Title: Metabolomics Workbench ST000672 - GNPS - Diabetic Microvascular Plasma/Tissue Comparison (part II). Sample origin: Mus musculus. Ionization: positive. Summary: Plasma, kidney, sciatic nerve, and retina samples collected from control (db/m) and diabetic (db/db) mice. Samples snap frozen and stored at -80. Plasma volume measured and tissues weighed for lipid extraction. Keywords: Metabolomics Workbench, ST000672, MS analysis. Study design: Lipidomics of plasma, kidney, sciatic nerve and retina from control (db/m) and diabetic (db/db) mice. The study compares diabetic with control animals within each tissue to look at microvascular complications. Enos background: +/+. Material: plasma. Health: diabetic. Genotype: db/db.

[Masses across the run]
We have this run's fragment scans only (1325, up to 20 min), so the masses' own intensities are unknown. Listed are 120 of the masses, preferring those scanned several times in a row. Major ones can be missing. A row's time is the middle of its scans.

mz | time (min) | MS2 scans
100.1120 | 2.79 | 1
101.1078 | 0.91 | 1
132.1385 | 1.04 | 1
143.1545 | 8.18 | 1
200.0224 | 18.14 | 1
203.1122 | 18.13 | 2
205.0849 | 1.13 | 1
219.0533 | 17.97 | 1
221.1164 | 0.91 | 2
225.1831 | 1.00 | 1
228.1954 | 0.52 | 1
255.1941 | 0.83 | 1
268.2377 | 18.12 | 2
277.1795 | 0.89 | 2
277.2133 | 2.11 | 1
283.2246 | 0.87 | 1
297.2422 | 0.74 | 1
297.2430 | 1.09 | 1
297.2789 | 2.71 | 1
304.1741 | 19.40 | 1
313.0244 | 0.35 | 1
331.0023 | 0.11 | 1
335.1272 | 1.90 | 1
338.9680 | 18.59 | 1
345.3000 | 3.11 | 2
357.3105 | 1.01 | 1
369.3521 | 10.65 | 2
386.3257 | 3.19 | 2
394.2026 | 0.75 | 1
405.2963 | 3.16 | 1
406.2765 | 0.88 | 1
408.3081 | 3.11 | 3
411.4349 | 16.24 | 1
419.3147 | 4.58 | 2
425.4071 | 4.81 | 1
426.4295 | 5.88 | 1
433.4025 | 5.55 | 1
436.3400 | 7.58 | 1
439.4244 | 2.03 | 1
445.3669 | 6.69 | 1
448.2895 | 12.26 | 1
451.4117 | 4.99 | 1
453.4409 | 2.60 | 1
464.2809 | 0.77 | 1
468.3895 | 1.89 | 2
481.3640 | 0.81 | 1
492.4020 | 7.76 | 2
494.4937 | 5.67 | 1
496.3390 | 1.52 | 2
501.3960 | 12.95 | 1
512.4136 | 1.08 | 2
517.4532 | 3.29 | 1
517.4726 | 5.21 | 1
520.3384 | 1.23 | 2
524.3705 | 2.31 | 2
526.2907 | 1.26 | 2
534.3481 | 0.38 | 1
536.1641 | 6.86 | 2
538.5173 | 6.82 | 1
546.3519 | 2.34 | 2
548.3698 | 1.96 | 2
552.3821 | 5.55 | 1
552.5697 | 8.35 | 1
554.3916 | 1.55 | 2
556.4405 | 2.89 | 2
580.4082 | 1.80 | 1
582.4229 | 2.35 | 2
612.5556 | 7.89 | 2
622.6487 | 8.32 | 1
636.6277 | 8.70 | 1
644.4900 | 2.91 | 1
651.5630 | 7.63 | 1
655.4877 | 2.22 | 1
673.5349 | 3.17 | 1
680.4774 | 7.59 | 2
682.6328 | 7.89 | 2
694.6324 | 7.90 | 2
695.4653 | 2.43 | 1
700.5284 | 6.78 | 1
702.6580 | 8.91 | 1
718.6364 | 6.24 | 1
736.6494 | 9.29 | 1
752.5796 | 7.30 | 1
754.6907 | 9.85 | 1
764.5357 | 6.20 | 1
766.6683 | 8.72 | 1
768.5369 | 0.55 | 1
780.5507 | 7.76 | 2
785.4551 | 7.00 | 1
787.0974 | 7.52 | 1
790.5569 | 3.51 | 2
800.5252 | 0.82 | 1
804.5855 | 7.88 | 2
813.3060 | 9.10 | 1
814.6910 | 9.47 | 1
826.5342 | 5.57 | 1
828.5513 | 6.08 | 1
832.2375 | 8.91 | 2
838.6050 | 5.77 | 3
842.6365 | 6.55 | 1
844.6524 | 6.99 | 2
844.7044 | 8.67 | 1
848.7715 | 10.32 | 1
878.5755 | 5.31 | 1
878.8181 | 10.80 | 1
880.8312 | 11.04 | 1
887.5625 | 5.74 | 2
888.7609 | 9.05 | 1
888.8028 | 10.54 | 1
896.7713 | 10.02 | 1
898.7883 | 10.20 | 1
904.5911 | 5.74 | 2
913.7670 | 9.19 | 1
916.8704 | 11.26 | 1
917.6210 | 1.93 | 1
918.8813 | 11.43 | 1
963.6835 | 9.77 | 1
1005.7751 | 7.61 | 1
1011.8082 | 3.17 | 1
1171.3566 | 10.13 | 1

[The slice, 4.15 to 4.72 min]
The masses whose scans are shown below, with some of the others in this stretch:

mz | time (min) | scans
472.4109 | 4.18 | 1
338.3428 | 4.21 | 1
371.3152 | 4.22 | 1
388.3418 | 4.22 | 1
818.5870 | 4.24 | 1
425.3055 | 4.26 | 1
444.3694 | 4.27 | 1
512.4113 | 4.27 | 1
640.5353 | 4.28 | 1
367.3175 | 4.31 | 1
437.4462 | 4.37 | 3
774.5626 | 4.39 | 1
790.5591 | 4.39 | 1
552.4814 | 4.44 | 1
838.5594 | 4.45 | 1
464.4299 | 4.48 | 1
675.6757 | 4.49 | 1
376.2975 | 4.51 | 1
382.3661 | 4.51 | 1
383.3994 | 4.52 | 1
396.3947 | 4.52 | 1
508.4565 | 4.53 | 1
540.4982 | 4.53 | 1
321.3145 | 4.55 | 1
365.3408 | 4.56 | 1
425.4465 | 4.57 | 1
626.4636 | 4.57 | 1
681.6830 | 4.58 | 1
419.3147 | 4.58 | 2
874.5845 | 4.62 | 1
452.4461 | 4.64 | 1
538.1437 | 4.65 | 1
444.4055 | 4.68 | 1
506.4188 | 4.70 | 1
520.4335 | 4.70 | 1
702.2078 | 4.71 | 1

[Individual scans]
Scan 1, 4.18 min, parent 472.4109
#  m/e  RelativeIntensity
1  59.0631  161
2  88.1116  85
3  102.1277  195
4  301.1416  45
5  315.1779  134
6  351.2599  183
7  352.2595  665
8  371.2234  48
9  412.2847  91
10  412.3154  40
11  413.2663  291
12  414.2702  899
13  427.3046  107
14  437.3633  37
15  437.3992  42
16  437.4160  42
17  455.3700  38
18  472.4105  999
Small ions: 102.1277 C6H16N+, 88.1116 C5H14N+. No formula scored well. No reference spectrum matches.

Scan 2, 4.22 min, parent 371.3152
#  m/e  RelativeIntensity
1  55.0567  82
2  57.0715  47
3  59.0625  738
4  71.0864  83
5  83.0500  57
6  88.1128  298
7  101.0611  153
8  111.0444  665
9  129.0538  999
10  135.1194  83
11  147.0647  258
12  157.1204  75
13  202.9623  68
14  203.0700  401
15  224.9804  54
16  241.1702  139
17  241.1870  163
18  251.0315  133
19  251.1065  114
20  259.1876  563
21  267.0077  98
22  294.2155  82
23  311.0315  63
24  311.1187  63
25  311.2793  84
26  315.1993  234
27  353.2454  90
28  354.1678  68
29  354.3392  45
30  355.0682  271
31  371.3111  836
Small ions: 101.0611 C5H9O2+, 88.1128 C5H14N+, 71.0864 C5H11+. No formula scored well. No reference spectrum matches.

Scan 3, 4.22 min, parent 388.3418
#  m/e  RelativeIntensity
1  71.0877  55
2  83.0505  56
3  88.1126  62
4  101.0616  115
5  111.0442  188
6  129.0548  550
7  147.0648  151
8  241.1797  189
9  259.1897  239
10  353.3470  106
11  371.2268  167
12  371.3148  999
Likely Di(2-ethylhexyl) adipate, CCCCC(CC)COC(=O)CCCCC(=O)OCC(CC)CCCC (C22H42O4, [M+NH4]+). (p = 0.83). Class: Fatty Acyls.
Peaks:
83.0505 = C5H7O+
111.0442 = C6H7O2+
129.0548 = C6H9O3+
147.0648 = C6H11O4+
259.1897 = C14H27O4+
371.3148 = C22H43O4+ (NH3 lost)
Structure candidates for C22H42O4 [M+NH4]+, most likely first:
0.83 Di(2-ethylhexyl) adipate, CCCCC(CC)COC(=O)CCCCC(=O)OCC(CC)CCCC
0.07 Dioctyl adipate, CCCCCCCCOC(=O)CCCCC(=O)OCCCCCCCC
0.10 not listed

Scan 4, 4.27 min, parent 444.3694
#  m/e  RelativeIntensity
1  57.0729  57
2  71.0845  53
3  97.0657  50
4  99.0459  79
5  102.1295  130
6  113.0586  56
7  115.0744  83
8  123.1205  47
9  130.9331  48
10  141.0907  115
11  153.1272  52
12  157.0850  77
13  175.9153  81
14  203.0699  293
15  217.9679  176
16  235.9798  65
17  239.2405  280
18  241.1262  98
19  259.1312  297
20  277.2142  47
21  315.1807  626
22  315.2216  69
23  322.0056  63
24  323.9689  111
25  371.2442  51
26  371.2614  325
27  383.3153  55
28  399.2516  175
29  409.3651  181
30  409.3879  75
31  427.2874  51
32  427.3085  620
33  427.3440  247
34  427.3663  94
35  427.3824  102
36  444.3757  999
Precursor loses NH3 to 427.3440. Small ions: 71.0845 C5H11+. No formula scored well. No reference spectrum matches.

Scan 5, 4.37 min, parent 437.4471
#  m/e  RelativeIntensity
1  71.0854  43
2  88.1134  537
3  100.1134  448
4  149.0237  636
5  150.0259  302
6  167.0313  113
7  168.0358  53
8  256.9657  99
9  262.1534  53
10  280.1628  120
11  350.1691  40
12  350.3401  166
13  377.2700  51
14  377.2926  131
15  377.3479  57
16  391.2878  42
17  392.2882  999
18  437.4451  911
The ion is C28H57N2O+. A better scan would help confirm this.

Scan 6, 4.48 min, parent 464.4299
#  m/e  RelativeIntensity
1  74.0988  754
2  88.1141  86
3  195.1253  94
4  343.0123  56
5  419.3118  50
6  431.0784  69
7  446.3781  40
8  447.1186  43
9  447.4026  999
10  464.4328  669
Tentatively 2-[2-[2-(2-octadecoxyethoxy)ethoxy]ethoxy]ethanol, CCCCCCCCCCCCCCCCCCOCCOCCOCCOCCO or a related isomer (C26H54O5, [M+NH4]+). (p = 0.60).
Peaks:
447.4026 = C26H55O5+ (NH3 lost)
464.4328 = C26H58NO5+ precursor

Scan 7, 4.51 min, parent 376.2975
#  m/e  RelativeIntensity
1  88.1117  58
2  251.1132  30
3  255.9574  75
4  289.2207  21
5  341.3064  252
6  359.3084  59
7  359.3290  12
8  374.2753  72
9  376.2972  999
Ion formula probably C22H43KNO+. Another ion of the same compound would help confirm this.

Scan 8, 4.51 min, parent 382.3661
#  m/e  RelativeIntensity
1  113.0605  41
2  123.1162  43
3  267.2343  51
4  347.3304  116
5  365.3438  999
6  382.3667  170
Likely formula C24H44O2 ([M+NH4]+, ion C24H48NO2+). (p = 0.80).
Peaks:
113.0605 = C6H9O2+
123.1162 = C9H15+
267.2343 = C17H31O2+
347.3304 = C24H43O+ (H2O + NH3 lost)
365.3438 = C24H45O2+ (NH3 lost)
382.3667 = C24H48NO2+ precursor

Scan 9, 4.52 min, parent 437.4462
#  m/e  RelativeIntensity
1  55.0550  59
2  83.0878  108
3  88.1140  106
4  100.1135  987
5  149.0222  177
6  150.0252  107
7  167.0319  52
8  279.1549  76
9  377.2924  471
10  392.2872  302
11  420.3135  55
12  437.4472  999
Small ions: 100.1135 C6H14N+, 55.0550 C4H7+. No formula scored well. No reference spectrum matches.

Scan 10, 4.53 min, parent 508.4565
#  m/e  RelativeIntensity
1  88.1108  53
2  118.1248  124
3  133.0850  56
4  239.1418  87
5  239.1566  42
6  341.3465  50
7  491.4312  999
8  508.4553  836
Tentatively 2-[2-[2-[2-(2-octadecoxyethoxy)ethoxy]ethoxy]ethoxy]ethanol, CCCCCCCCCCCCCCCCCCOCCOCCOCCOCCOCCO or a related isomer (C28H58O6, [M+NH4]+). (p = 0.52). Class: Organooxygen compounds.
Peaks:
491.4312 = C28H59O6+ (NH3 lost)
508.4553 = C28H62NO6+ precursor

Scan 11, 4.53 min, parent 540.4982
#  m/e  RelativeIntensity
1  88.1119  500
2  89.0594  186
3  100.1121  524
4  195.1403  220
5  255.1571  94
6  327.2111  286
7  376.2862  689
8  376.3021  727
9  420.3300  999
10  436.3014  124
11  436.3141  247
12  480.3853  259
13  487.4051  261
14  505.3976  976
Small ions: 100.1121 C6H14N+, 89.0594 C4H9O2+, 88.1119 C5H14N+. Commonly read as 89.0594 (polyethylene glycol unit), though other structures fit. No formula scored well. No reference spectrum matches.

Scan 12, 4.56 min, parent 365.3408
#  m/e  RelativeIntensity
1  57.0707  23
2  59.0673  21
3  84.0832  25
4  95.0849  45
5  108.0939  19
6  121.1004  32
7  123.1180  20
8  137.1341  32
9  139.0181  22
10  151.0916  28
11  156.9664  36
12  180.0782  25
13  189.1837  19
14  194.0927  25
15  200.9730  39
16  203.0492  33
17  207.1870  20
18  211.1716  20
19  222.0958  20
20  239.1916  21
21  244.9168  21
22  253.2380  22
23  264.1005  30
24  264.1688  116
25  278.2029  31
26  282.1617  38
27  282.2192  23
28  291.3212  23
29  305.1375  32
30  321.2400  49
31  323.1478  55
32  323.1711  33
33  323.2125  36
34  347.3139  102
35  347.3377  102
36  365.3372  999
Comes out with scan 8, and together they fit one molecule, C24H44O2, as [M+NH4]+ there and [M+H]+ here. From this scan alone: Small ions: 137.1341 C10H17+, 123.1180 C9H15+, 57.0707 C4H9+. No formula scored well. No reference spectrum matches.

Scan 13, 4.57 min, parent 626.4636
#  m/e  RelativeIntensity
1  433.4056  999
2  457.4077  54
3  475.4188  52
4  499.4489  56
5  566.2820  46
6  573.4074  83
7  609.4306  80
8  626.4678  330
Likely formula C35H60O8 ([M+NH4]+, ion C35H64NO8+). (p = 0.80).
Peaks:
433.4056 = C29H53O2+
457.4077 = C31H53O2+
499.4489 = C34H59O2+
626.4678 = C35H64NO8+ precursor
Structure candidates for C35H60O8 [M+NH4]+, most likely first:
0.14 CCCCCCCCCCCCCCCCCCCCCCCc1cc(O)cc(OC2OC(C(=O)O)C(O)C(O)C2O)c1 (in silico)
0.03 CCCCCCCCCCCCCCCCCCCCCc1cc(OC)c(C)c(OC2OC(C(=O)O)C(O)C(O)C2O)c1 (in silico)
0.83 not listed

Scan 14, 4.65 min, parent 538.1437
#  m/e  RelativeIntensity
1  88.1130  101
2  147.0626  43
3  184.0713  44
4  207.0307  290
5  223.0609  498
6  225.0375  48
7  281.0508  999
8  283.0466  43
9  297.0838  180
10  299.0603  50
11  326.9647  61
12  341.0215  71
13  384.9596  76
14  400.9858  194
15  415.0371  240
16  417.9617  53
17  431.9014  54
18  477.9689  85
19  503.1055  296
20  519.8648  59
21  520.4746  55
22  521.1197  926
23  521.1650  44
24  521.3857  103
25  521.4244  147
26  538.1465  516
Reads as siloxane background ion. (p = 0.95)

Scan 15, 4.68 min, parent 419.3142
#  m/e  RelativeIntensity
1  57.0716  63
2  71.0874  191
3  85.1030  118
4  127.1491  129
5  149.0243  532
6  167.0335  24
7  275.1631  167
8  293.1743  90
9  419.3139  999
Likely Diisononyl phthalate, CC(C)CCCCCCOC(=O)c1ccccc1C(=O)OCCCCCCC(C)C or a close isomer (C26H42O4, [M+H]+). (p = 0.76). Class: Benzene and substituted derivatives.
Peaks:
127.1491 = C9H19+
149.0243 = C8H5O3+
167.0335 = C8H7O4+
275.1631 = C17H23O3+
293.1743 = C17H25O4+
419.3139 = C26H43O4+ precursor

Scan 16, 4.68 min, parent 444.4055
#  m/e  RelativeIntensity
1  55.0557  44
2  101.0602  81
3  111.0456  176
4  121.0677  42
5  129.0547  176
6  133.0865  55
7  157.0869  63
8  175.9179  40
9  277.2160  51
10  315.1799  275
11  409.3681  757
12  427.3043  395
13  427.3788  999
Precursor loses NH3 to 427.3788, H2O + NH3 to 409.3681. Small ions: 111.0456 C6H7O2+. No formula scored well. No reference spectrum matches.

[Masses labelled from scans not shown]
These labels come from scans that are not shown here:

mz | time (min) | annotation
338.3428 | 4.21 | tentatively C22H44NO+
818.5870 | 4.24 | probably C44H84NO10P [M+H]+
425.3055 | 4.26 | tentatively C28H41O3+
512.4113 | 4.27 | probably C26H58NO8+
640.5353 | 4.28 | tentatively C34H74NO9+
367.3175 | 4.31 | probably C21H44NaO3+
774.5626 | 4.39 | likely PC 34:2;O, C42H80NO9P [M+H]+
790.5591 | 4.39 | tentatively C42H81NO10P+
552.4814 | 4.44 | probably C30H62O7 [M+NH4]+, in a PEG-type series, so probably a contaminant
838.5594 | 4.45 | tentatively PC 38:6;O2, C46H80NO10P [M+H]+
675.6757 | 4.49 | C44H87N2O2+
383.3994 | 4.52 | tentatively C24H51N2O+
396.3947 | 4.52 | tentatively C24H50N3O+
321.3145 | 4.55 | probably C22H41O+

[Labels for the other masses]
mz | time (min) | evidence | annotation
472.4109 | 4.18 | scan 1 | unknown
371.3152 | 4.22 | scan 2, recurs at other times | unknown (perhaps background, or a peak's tail)
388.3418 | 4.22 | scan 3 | likely Di(2-ethylhexyl) adipate, C22H42O4 [M+NH4]+, usually a lab contaminant
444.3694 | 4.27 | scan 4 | unknown
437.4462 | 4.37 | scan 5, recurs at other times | probably C28H57N2O+ (perhaps background, or a peak's tail)
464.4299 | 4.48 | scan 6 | tentatively 2-[2-[2-(2-octadecoxyethoxy)ethoxy]ethoxy]ethanol or an isomer, C26H54O5 [M+NH4]+, usually a lab contaminant
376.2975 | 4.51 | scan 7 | tentatively C22H43KNO+
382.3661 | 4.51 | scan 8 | probably C24H44O2 [M+NH4]+
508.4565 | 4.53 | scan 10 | tentatively 2-[2-[2-[2-(2-octadecoxyethoxy)ethoxy]ethoxy]ethoxy]ethanol or an isomer, C28H58O6 [M+NH4]+, usually a lab contaminant
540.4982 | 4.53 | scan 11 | unknown
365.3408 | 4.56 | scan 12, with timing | probably [M+H]+ of the molecule that gives 382.3661 (C24H44O2)
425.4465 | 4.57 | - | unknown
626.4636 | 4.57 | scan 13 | probably C35H60O8 [M+NH4]+
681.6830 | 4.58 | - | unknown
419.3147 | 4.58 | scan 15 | likely Diisononyl phthalate or an isomer, C26H42O4 [M+H]+, usually a lab contaminant
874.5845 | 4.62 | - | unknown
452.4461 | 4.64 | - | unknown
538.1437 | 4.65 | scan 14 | probably a siloxane background ion
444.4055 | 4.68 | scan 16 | unknown
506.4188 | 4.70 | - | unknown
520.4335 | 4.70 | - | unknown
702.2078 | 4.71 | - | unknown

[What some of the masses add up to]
- At 4.51 min, 2 masses probably come from one molecule, C24H44O2: 382.3661 [M+NH4]+ and 365.3408 [M+H]+.